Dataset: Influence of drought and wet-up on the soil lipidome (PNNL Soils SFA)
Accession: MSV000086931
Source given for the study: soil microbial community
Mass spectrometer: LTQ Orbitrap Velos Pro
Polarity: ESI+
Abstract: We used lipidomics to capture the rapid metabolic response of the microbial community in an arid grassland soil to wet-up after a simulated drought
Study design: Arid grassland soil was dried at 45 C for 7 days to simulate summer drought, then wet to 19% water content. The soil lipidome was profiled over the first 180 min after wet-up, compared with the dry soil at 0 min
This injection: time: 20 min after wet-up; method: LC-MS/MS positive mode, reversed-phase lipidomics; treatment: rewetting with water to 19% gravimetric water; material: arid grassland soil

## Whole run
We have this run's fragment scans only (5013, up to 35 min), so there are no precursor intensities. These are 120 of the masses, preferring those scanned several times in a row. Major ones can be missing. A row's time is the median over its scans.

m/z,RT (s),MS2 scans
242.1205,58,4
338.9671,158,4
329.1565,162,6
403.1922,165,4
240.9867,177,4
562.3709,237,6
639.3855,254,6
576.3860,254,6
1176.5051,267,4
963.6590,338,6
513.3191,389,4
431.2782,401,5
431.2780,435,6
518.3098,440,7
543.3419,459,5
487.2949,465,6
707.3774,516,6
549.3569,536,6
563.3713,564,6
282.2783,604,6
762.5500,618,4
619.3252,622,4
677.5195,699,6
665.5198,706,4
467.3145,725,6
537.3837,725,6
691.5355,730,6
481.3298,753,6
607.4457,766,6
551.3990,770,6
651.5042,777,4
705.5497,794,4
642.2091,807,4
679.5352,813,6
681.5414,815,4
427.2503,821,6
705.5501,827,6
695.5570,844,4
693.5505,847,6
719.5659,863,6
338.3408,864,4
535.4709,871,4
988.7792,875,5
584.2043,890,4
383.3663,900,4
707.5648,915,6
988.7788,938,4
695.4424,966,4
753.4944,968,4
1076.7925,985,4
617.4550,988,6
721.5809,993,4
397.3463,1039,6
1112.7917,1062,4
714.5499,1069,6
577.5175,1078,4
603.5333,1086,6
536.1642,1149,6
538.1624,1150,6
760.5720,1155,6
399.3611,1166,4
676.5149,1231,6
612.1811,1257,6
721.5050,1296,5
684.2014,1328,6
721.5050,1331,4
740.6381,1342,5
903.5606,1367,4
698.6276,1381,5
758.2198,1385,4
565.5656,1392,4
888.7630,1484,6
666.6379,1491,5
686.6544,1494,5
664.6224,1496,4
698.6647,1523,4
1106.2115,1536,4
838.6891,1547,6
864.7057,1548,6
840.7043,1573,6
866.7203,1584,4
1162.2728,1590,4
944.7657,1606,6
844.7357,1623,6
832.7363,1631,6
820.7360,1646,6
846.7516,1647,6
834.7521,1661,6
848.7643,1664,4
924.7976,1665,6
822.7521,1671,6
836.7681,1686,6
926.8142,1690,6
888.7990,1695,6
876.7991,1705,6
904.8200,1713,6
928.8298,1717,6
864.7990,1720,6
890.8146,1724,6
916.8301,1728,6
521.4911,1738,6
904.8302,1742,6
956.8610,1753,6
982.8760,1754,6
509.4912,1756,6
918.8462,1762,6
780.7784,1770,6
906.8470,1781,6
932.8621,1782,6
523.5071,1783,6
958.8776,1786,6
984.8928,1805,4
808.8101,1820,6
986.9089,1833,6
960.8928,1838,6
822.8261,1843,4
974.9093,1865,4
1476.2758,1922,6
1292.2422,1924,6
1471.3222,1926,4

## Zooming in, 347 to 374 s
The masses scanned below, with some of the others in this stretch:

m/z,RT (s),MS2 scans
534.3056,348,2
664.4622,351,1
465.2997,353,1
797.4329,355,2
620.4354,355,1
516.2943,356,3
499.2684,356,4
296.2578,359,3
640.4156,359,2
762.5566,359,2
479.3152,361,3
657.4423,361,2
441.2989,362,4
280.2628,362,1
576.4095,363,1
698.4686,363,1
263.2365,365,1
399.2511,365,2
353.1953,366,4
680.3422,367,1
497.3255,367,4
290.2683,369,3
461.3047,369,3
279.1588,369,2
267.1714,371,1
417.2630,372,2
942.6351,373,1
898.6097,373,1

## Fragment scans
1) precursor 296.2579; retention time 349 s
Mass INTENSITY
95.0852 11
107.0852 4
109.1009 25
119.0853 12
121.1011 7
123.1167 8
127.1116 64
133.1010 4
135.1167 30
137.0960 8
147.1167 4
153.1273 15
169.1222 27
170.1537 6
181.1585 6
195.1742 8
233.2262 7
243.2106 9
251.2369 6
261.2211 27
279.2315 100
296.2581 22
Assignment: Composition C18H34NO2+; not identified further.
Peak assignments:
  95.0852 C7H11+
  109.1009 C8H13+ (loss of C10H21NO2)
  119.0853 C9H11+
  121.1011 C9H13+ (loss of C9H21NO2)
  123.1167 C9H15+ (loss of C9H19NO2)
  127.1116 C8H15O+ (loss of C10H19NO)
  133.1010 C10H13+
  135.1167 C10H15+ (loss of C8H19NO2)
  137.0960 C9H13O+ (loss of C9H21NO)
  153.1273 C10H17O+ (loss of C8H17NO)
  169.1222 C10H17O2+ (loss of C8H17N)
  170.1537 C10H20NO+ (loss of C8H14O)
  181.1585 C12H21O+ (loss of C6H13NO)
  195.1742 C13H23O+ (loss of C5H11NO)
  233.2262 C17H29+ (loss of CH5NO2)
  243.2106 C18H27+ (loss of 2 H2O + NH3)
  251.2369 C17H31O+ (loss of CH3NO)
  261.2211 C18H29O+ (loss of H2O + NH3)
  279.2315 C18H31O2+ (loss of NH3)
  296.2581 C18H34NO2+ precursor

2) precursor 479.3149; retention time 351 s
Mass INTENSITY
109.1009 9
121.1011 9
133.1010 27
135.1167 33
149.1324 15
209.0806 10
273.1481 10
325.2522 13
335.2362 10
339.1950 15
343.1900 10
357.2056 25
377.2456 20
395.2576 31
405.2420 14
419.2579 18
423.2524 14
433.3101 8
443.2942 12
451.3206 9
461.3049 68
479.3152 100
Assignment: Tentative composition C31H43O4+. Another ion of the same compound would help confirm this.
Peak assignments:
  109.1009 C8H13+
  121.1011 C9H13+
  133.1010 C10H13+
  135.1167 C10H15+
  149.1324 C11H17+
  209.0806 C11H13O4+
  273.1481 C17H21O3+
  325.2522 C23H33O+ (loss of C8H10O3)
  335.2362 C24H31O+ (loss of C7H12O3)
  339.1950 C22H27O3+ (loss of C9H16O)
  343.1900 C21H27O4+ (loss of C10H16)
  357.2056 C22H29O4+ (loss of C9H14)
  377.2456 C26H33O2+ (loss of C5H10O2)
  395.2576 C26H35O3+ (loss of C5H8O)
  405.2420 C27H33O3+ (loss of C4H10O)
  419.2579 C28H35O3+ (loss of C3H8O)
  423.2524 C27H35O4+ (loss of C4H8)
  433.3101 C30H41O2+ (loss of CH2O2)
  443.2942 C31H39O2+ (loss of 2 H2O)
  451.3206 C30H43O3+ (loss of CO)
  461.3049 C31H41O3+ (loss of H2O)
  479.3152 C31H43O4+ precursor

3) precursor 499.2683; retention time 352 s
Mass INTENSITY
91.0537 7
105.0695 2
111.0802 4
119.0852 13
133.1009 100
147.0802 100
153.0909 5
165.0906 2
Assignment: Tentative composition C29H39O7+.
Peak assignments:
  91.0537 C7H7+
  119.0852 C9H11+
  133.1009 C10H13+
  147.0802 C10H11O+
  153.0909 C9H13O2+

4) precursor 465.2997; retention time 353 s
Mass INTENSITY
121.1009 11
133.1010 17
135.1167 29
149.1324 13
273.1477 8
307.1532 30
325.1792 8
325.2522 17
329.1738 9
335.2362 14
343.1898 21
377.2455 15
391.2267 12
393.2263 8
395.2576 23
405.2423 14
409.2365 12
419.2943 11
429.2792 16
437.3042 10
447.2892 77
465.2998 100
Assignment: Composition C30H41O4+; not identified further.
Peak assignments:
  121.1009 C9H13+
  133.1010 C10H13+
  135.1167 C10H15+
  149.1324 C11H17+
  273.1477 C17H21O3+ (loss of C13H20O)
  325.1792 C21H25O3+ (loss of C9H16O)
  325.2522 C23H33O+ (loss of C7H8O3)
  329.1738 C20H25O4+ (loss of C10H16)
  335.2362 C24H31O+ (loss of C6H10O3)
  343.1898 C21H27O4+ (loss of C9H14)
  377.2455 C26H33O2+ (loss of C4H8O2)
  391.2267 C26H31O3+ (loss of C4H10O)
  395.2576 C26H35O3+ (loss of C4H6O)
  405.2423 C27H33O3+ (loss of C3H8O)
  409.2365 C26H33O4+ (loss of C4H8)
  419.2943 C29H39O2+ (loss of CH2O2)
  429.2792 C30H37O2+ (loss of 2 H2O)
  437.3042 C29H41O3+ (loss of CO)
  447.2892 C30H39O3+ (loss of H2O)
  465.2998 C30H41O4+ precursor

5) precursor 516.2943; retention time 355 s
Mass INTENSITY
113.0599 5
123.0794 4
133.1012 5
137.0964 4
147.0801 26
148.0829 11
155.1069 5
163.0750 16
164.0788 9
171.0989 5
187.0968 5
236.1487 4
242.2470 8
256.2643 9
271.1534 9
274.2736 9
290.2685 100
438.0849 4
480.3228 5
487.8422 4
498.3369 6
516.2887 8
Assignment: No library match. No formula scored well. By mass alone: 155.1069 C9H15O2+, 113.0599 C6H9O2+.

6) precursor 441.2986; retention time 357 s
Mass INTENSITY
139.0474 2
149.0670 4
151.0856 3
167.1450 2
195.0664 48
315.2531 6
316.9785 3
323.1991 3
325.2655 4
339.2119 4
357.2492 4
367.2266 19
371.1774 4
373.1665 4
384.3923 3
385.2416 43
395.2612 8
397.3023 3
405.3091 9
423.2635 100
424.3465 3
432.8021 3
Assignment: Composition C28H41O4+; not identified further. This scan alone may not settle the call. Some main peaks are unassigned, so the spectrum may be mixed.

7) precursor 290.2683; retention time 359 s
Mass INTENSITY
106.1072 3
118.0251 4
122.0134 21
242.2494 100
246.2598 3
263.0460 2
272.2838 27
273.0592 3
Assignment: Tentative composition C16H36NO3+. This scan alone may not settle the call.

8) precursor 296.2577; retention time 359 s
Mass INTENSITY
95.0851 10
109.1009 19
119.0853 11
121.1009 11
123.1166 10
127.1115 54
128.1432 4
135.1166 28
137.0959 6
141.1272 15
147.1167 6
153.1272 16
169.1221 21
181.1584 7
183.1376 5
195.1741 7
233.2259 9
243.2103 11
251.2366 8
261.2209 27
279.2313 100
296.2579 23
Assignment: Composition C18H34NO2+; not identified further.
Peak assignments:
  95.0851 C7H11+
  109.1009 C8H13+ (loss of C10H21NO2)
  119.0853 C9H11+
  121.1009 C9H13+ (loss of C9H21NO2)
  123.1166 C9H15+ (loss of C9H19NO2)
  127.1115 C8H15O+ (loss of C10H19NO)
  128.1432 C8H18N+ (loss of C10H16O2)
  135.1166 C10H15+ (loss of C8H19NO2)
  137.0959 C9H13O+ (loss of C9H21NO)
  141.1272 C9H17O+ (loss of C9H17NO)
  147.1167 C11H15+
  153.1272 C10H17O+ (loss of C8H17NO)
  169.1221 C10H17O2+ (loss of C8H17N)
  181.1584 C12H21O+ (loss of C6H13NO)
  183.1376 C11H19O2+ (loss of C7H15N)
  195.1741 C13H23O+ (loss of C5H11NO)
  233.2259 C17H29+ (loss of CH5NO2)
  243.2103 C18H27+ (loss of 2 H2O + NH3)
  251.2366 C17H31O+ (loss of CH3NO)
  261.2209 C18H29O+ (loss of H2O + NH3)
  279.2313 C18H31O2+ (loss of NH3)
  296.2579 C18H34NO2+ precursor

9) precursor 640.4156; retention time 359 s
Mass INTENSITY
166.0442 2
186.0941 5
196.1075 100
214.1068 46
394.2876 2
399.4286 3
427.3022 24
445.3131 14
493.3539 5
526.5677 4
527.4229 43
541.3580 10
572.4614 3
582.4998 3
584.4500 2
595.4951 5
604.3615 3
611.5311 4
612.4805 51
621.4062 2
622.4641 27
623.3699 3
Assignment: Tentatively Enniatin B, CC(C)C1OC(=O)C(C(C)C)N(C)C(=O)C(C(C)C)OC(=O)C(C(C)C)N(C)C(=O)C(C(C)C)OC(=O)C(C(C)C)N(C)C1=O (C33H57N3O9, [M+H]+). Class: Peptidomimetics. This scan alone may not settle the call.
Peak assignments:
  196.1075 C9H14N3O2+
  214.1068 C10H16NO4+
  541.3580 C29H51NO8+•
Candidates for C33H57N3O9 [M+H]+, with the chance of each:
  59% Enniatin B, CC(C)C1OC(=O)C(C(C)C)N(C)C(=O)C(C(C)C)OC(=O)C(C(C)C)N(C)C(=O)C(C(C)C)OC(=O)C(C(C)C)N(C)C1=O
  5% CCC(C)C1OC(=O)C(C(C)C)NC(=O)C(C(C)C)OC(=O)C(C(C)C)N(C)C(=O)C(C(C)C)OC(=O)C(C(C)C)N(C)C1=O
  5% CCCC1OC(=O)C(C(C)C)N(C)C(=O)C(CCC)OC(=O)C(C(C)C)N(C)C(=O)C(CCC)OC(=O)C(C(C)C)N(C)C1=O
  31% none of these

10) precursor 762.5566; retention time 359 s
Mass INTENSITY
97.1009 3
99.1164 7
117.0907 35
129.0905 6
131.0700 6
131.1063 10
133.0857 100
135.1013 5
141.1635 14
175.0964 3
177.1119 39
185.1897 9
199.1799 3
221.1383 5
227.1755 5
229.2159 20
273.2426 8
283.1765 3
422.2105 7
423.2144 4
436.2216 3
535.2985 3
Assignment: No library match. No formula scored well. By mass alone: 141.1635 C10H21+, 133.0857 C6H13O3+, 131.1063 C7H15O2+, 131.0700 C6H11O3+, 129.0905 C7H13O2+, 117.0907 C6H13O2+, 99.1164 C7H15+.

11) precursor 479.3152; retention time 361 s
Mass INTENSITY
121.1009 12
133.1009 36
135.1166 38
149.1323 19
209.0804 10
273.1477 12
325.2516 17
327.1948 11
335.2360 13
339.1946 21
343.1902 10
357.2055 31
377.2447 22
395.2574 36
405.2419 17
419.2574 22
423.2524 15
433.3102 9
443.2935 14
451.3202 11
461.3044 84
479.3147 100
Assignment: Tentative composition C31H43O4+. Another ion of the same compound would help confirm this.
Peak assignments:
  121.1009 C9H13+
  133.1009 C10H13+
  135.1166 C10H15+
  149.1323 C11H17+
  209.0804 C11H13O4+
  273.1477 C17H21O3+
  325.2516 C23H33O+ (loss of C8H10O3)
  327.1948 C21H27O3+ (loss of C10H16O)
  335.2360 C24H31O+ (loss of C7H12O3)
  339.1946 C22H27O3+ (loss of C9H16O)
  343.1902 C21H27O4+ (loss of C10H16)
  357.2055 C22H29O4+ (loss of C9H14)
  395.2574 C26H35O3+ (loss of C5H8O)
  405.2419 C27H33O3+ (loss of C4H10O)
  419.2574 C28H35O3+ (loss of C3H8O)
  423.2524 C27H35O4+ (loss of C4H8)
  433.3102 C30H41O2+ (loss of CH2O2)
  443.2935 C31H39O2+ (loss of 2 H2O)
  451.3202 C30H43O3+ (loss of CO)
  461.3044 C31H41O3+ (loss of H2O)
  479.3147 C31H43O4+ precursor

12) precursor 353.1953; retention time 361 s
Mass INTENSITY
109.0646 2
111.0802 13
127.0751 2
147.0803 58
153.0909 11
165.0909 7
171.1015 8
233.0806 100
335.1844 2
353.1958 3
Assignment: Ion C19H29O6+, likely [M+H]+ of C19H28O6; structure open.

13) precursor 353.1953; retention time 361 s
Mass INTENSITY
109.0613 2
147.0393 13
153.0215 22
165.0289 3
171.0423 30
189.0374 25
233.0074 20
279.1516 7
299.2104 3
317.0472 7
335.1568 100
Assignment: Composition C19H29O6+; not identified further. This scan alone may not settle the call. Some main peaks are unassigned, so the spectrum may be mixed.

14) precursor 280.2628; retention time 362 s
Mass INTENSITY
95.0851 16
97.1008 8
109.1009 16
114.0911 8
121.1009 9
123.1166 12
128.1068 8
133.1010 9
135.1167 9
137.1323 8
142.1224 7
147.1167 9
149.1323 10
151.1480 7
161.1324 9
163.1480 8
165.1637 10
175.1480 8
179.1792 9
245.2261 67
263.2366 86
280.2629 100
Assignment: Composition C18H34NO+; not identified further.
Peak assignments:
  95.0851 C7H11+ (loss of C11H23NO)
  97.1008 C7H13+ (loss of C11H21NO)
  109.1009 C8H13+ (loss of C10H21NO)
  114.0911 C6H12NO+ (loss of C12H22)
  121.1009 C9H13+ (loss of C9H21NO)
  123.1166 C9H15+ (loss of C9H19NO)
  128.1068 C7H14NO+ (loss of C11H20)
  133.1010 C10H13+
  135.1167 C10H15+ (loss of C8H19NO)
  137.1323 C10H17+ (loss of C8H17NO)
  142.1224 C8H16NO+ (loss of C10H18)
  147.1167 C11H15+
  149.1323 C11H17+ (loss of C7H17NO)
  151.1480 C11H19+ (loss of C7H15NO)
  163.1480 C12H19+ (loss of C6H15NO)
  165.1637 C12H21+ (loss of C6H13NO)
  179.1792 C13H23+ (loss of C5H11NO)
  245.2261 C18H29+ (loss of H2O + NH3)
  263.2366 C18H31O+ (loss of NH3)
  280.2629 C18H34NO+ precursor

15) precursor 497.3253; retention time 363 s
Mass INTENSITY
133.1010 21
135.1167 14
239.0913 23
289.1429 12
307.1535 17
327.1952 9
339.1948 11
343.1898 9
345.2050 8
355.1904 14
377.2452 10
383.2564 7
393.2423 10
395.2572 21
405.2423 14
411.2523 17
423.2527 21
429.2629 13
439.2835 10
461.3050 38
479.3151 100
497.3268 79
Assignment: Composition C31H45O5+; not identified further.
Peak assignments:
  133.1010 C10H13+
  135.1167 C10H15+
  239.0913 C12H15O5+
  289.1429 C17H21O4+
  307.1535 C17H23O5+ (loss of C14H22)
  327.1952 C21H27O3+ (loss of C10H18O2)
  339.1948 C22H27O3+ (loss of C9H18O2)
  343.1898 C21H27O4+ (loss of C10H18O)
  345.2050 C21H29O4+ (loss of C10H16O)
  355.1904 C22H27O4+ (loss of C9H18O)
  377.2452 C26H33O2+ (loss of C5H12O3)
  383.2564 C25H35O3+ (loss of C6H10O2)
  393.2423 C26H33O3+ (loss of C5H12O2)
  395.2572 C26H35O3+ (loss of C5H10O2)
  411.2523 C26H35O4+ (loss of C5H10O)
  423.2527 C27H35O4+ (loss of C4H10O)
  429.2629 C26H37O5+ (loss of C5H8)
  439.2835 C28H39O4+ (loss of C3H6O)
  461.3050 C31H41O3+ (loss of 2 H2O)
  479.3151 C31H43O4+ (loss of H2O)
  497.3268 C31H45O5+ precursor

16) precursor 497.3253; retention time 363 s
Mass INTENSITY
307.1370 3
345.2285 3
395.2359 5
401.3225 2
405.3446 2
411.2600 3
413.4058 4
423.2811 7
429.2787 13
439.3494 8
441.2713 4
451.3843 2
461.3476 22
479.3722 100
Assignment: Composition C31H45O5+; not identified further. This scan alone may not settle the call. Some main peaks are unassigned, so the spectrum may be mixed.

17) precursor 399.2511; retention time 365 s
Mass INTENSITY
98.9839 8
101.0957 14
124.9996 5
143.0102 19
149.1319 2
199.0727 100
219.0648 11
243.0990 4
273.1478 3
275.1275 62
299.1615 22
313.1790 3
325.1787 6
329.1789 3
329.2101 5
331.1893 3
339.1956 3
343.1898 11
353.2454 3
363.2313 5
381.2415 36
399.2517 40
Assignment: Tentatively Tri(butoxyethyl)phosphate, CCCCOCCOP(=O)(OCCOCCCC)OCCOCCCC (C18H39O7P, [M+H]+). Class: Organic phosphoric acids and derivatives.
Peak assignments:
  98.9839 H4O4P+
  101.0957 C6H13O+
  124.9996 C2H6O4P+
  143.0102 C2H8O5P+
  199.0727 C6H16O5P+
  299.1615 C12H28O6P+ (loss of C6H12O)
  399.2517 C18H40O7P+ precursor
Candidates for C18H39O7P [M+H]+, with the chance of each:
  56% Tri(butoxyethyl)phosphate, CCCCOCCOP(=O)(OCCOCCCC)OCCOCCCC
  44% none of these

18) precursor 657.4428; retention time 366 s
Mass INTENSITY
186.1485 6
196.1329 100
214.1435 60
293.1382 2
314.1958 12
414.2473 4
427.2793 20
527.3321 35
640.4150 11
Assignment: Elutes with scan 9, and the two masses fit one molecule, C33H57N3O9, as [M+H]+ there and [M+NH4]+ here. Tentative: Enniatin B (C33H57N3O9, [M+NH4]+), CC(C)C1OC(=O)C(C(C)C)N(C)C(=O)C(C(C)C)OC(=O)C(C(C)C)N(C)C(=O)C(C(C)C)OC(=O)C(C(C)C)N(C)C1=O, or a close isomer. Compound class: Organic acids and derivatives > Peptidomimetics.
Peak assignments:
  196.1329 C11H18NO2+
  214.1435 C11H20NO3+
  427.2793 C22H39N2O6+
  527.3321 C27H47N2O8+ (loss of C6H14N2O)
  640.4150 C33H58N3O9+ (loss of NH3)

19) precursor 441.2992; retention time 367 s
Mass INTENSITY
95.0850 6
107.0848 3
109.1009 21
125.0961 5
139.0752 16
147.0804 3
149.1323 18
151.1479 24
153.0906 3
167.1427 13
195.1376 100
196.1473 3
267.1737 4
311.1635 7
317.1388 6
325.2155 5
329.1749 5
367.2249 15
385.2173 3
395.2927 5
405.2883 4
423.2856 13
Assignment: Composition C28H41O4+; not identified further.
Peak assignments:
  95.0850 C7H11+
  109.1009 C8H13+
  125.0961 C8H13O+
  139.0752 C8H11O2+
  149.1323 C11H17+
  151.1479 C11H19+
  167.1427 C11H19O+
  195.1376 C12H19O2+
  311.1635 C20H23O3+ (loss of C8H18O)
  325.2155 C22H29O2+ (loss of C6H12O2)
  329.1749 C20H25O4+ (loss of C8H16)
  367.2249 C24H31O3+ (loss of C4H10O)
  395.2927 C27H39O2+ (loss of CH2O2)

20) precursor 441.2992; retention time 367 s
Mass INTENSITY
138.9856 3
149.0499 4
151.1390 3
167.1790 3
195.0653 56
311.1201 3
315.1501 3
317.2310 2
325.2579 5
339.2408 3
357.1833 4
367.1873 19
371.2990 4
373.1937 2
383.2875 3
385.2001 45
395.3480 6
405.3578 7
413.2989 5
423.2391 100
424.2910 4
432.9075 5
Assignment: Composition C28H41O4+; not identified further. This scan alone may not settle the call. Some main peaks are unassigned, so the spectrum may be mixed.

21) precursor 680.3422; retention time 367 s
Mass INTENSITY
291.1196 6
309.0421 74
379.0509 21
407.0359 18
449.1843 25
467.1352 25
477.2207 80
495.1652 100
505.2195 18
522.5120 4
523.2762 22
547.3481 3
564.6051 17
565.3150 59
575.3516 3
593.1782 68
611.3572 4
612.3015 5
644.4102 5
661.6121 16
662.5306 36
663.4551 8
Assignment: Tentative composition C39H46N5O6+.
Peak assignments:
  449.1843 C29H25N2O3+
  477.2207 C36H29O+
  495.1652 C28H23N4O5+ (loss of C11H23NO)
  505.2195 C28H31N3O6+•
  523.2762 C28H37N5O5+•
  565.3150 C35H41N4O3+ (loss of C4H5NO3)

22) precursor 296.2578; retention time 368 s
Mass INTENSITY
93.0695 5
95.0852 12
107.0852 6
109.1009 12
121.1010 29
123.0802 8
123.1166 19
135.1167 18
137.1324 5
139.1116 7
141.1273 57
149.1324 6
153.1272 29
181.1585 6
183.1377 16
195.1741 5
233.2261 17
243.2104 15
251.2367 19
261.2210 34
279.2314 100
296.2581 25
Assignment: Composition C18H34NO2+; not identified further.
Peak assignments:
  93.0695 C7H9+
  95.0852 C7H11+
  107.0852 C8H11+ (loss of C10H23NO2)
  109.1009 C8H13+ (loss of C10H21NO2)
  121.1010 C9H13+ (loss of C9H21NO2)
  123.0802 C8H11O+ (loss of C10H23NO)
  123.1166 C9H15+ (loss of C9H19NO2)
  135.1167 C10H15+ (loss of C8H19NO2)
  137.1324 C10H17+ (loss of C8H17NO2)
  139.1116 C9H15O+ (loss of C9H19NO)
  141.1273 C9H17O+ (loss of C9H17NO)
  149.1324 C11H17+ (loss of C7H17NO2)
  153.1272 C10H17O+ (loss of C8H17NO)
  181.1585 C12H21O+ (loss of C6H13NO)
  183.1377 C11H19O2+ (loss of C7H15N)
  195.1741 C13H23O+ (loss of C5H11NO)
  233.2261 C17H29+ (loss of CH5NO2)
  243.2104 C18H27+ (loss of 2 H2O + NH3)
  251.2367 C17H31O+ (loss of CH3NO)
  261.2210 C18H29O+ (loss of H2O + NH3)
  279.2314 C18H31O2+ (loss of NH3)
  296.2581 C18H34NO2+ precursor

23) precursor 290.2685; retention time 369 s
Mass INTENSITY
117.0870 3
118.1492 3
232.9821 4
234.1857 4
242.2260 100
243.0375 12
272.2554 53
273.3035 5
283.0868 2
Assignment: Tentative composition C16H36NO3+. This scan alone may not settle the call.

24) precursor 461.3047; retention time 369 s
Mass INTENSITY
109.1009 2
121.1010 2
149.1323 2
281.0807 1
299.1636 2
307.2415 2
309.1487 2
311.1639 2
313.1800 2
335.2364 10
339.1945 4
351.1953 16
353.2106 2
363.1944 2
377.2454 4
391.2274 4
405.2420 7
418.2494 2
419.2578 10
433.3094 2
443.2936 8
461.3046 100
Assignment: Formula only (level 4): ion C31H41O3+; adduct uncertain.
Peak assignments:
  109.1009 C8H13+
  121.1010 C9H13+
  149.1323 C11H17+
  299.1636 C19H23O3+ (loss of C12H18)
  307.2415 C23H31+ (loss of C8H10O3)
  309.1487 C20H21O3+ (loss of C11H20)
  311.1639 C20H23O3+ (loss of C11H18)
  313.1800 C20H25O3+ (loss of C11H16)
  335.2364 C24H31O+ (loss of C7H10O2)
  339.1945 C22H27O3+ (loss of C9H14)
  351.1953 C23H27O3+ (loss of C8H14)
  353.2106 C23H29O3+ (loss of C8H12)
  363.1944 C24H27O3+ (loss of C7H14)
  377.2454 C26H33O2+ (loss of C5H8O)
  391.2274 C26H31O3+ (loss of C5H10)
  405.2420 C27H33O3+ (loss of C4H8)
  418.2494 C28H34O3+•
  419.2578 C28H35O3+ (loss of C3H6)
  433.3094 C30H41O2+ (loss of CO)
  443.2936 C31H39O2+ (loss of H2O)
  461.3046 C31H41O3+ precursor

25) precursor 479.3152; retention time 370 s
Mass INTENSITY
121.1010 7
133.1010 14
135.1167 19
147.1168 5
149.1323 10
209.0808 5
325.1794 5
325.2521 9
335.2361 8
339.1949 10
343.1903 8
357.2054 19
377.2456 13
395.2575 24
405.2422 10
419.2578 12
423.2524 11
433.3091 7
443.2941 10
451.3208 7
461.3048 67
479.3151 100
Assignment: Tentative composition C31H43O4+. Another ion of the same compound would help confirm this.
Peak assignments:
  121.1010 C9H13+
  133.1010 C10H13+
  135.1167 C10H15+
  147.1168 C11H15+
  149.1323 C11H17+
  209.0808 C11H13O4+
  325.1794 C21H25O3+ (loss of C10H18O)
  325.2521 C23H33O+ (loss of C8H10O3)
  335.2361 C24H31O+ (loss of C7H12O3)
  339.1949 C22H27O3+ (loss of C9H16O)
  343.1903 C21H27O4+ (loss of C10H16)
  357.2054 C22H29O4+ (loss of C9H14)
  377.2456 C26H33O2+ (loss of C5H10O2)
  395.2575 C26H35O3+ (loss of C5H8O)
  405.2422 C27H33O3+ (loss of C4H10O)
  419.2578 C28H35O3+ (loss of C3H8O)
  423.2524 C27H35O4+ (loss of C4H8)
  433.3091 C30H41O2+ (loss of CH2O2)
  443.2941 C31H39O2+ (loss of 2 H2O)
  451.3208 C30H43O3+ (loss of CO)
  461.3048 C31H41O3+ (loss of H2O)
  479.3151 C31H43O4+ precursor

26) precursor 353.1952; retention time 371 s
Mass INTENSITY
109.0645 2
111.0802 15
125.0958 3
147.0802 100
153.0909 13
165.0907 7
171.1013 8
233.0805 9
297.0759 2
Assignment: Composition C19H29O6+; not identified further.
Peak assignments:
  111.0802 C7H11O+
  147.0802 C10H11O+
  153.0909 C9H13O2+
  165.0907 C10H13O2+ (loss of C9H16O4)
  171.1013 C9H15O3+ (loss of C10H14O3)

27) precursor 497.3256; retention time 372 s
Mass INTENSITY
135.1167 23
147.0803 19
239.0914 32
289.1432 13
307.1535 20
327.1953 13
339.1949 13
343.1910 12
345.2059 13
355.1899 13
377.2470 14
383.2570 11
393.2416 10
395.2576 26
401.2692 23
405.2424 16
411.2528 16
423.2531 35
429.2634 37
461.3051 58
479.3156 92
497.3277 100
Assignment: Tentative composition C31H45O5+.
Peak assignments:
  135.1167 C10H15+
  147.0803 C10H11O+
  239.0914 C12H15O5+
  289.1432 C17H21O4+
  307.1535 C17H23O5+ (loss of C14H22)
  327.1953 C21H27O3+ (loss of C10H18O2)
  339.1949 C22H27O3+ (loss of C9H18O2)
  343.1910 C21H27O4+ (loss of C10H18O)
  345.2059 C21H29O4+ (loss of C10H16O)
  355.1899 C22H27O4+ (loss of C9H18O)
  377.2470 C26H33O2+ (loss of C5H12O3)
  383.2570 C25H35O3+ (loss of C6H10O2)
  393.2416 C26H33O3+ (loss of C5H12O2)
  395.2576 C26H35O3+ (loss of C5H10O2)
  401.2692 C25H37O4+ (loss of C6H8O)
  411.2528 C26H35O4+ (loss of C5H10O)
  423.2531 C27H35O4+ (loss of C4H10O)
  429.2634 C26H37O5+ (loss of C5H8)
  461.3051 C31H41O3+ (loss of 2 H2O)
  479.3156 C31H43O4+ (loss of H2O)
  497.3277 C31H45O5+ precursor

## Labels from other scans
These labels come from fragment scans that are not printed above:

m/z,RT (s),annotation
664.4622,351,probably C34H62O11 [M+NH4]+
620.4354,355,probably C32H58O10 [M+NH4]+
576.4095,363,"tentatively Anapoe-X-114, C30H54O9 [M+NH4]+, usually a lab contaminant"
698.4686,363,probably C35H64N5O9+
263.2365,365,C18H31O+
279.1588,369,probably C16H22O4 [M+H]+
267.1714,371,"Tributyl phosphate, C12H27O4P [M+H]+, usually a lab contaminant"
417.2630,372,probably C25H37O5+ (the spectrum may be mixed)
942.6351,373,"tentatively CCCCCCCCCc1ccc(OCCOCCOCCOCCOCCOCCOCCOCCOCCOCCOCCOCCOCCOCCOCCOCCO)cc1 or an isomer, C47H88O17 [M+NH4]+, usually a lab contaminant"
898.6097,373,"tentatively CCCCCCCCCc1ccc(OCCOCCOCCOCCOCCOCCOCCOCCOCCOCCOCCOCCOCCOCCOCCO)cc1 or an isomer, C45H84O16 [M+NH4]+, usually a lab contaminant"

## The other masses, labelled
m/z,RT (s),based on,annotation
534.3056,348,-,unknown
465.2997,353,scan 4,C30H41O4+
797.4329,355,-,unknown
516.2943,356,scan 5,unknown
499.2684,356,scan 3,tentatively C29H39O7+
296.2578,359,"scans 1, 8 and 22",C18H34NO2+
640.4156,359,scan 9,"tentatively Enniatin B, C33H57N3O9 [M+H]+"
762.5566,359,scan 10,unknown
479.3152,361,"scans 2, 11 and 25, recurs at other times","tentatively C31H43O4+ (perhaps background, or a peak's tail)"
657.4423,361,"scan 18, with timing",probably [M+NH4]+ of the molecule that gives 640.4156 (tentatively Enniatin B)
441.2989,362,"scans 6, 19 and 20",probably C28H41O4+ (the spectrum may be mixed)
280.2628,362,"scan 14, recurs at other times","C18H34NO+ (perhaps background, or a peak's tail)"
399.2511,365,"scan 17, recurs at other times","tentatively Tri(butoxyethyl)phosphate, C18H39O7P [M+H]+, usually a lab contaminant (perhaps background, or a peak's tail)"
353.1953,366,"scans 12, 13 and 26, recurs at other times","probably C19H28O6 [M+H]+ (perhaps background, or a peak's tail)"
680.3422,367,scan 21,tentatively C39H46N5O6+
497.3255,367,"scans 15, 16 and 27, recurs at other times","C31H45O5+ (perhaps background, or a peak's tail)"
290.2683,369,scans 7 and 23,tentatively C16H36NO3+
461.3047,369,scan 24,C31H41O3+

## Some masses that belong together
- At 359 s, 2 masses probably come from one molecule, tentatively Enniatin B (C33H57N3O9): 640.4156 [M+H]+ and 657.4423 [M+NH4]+.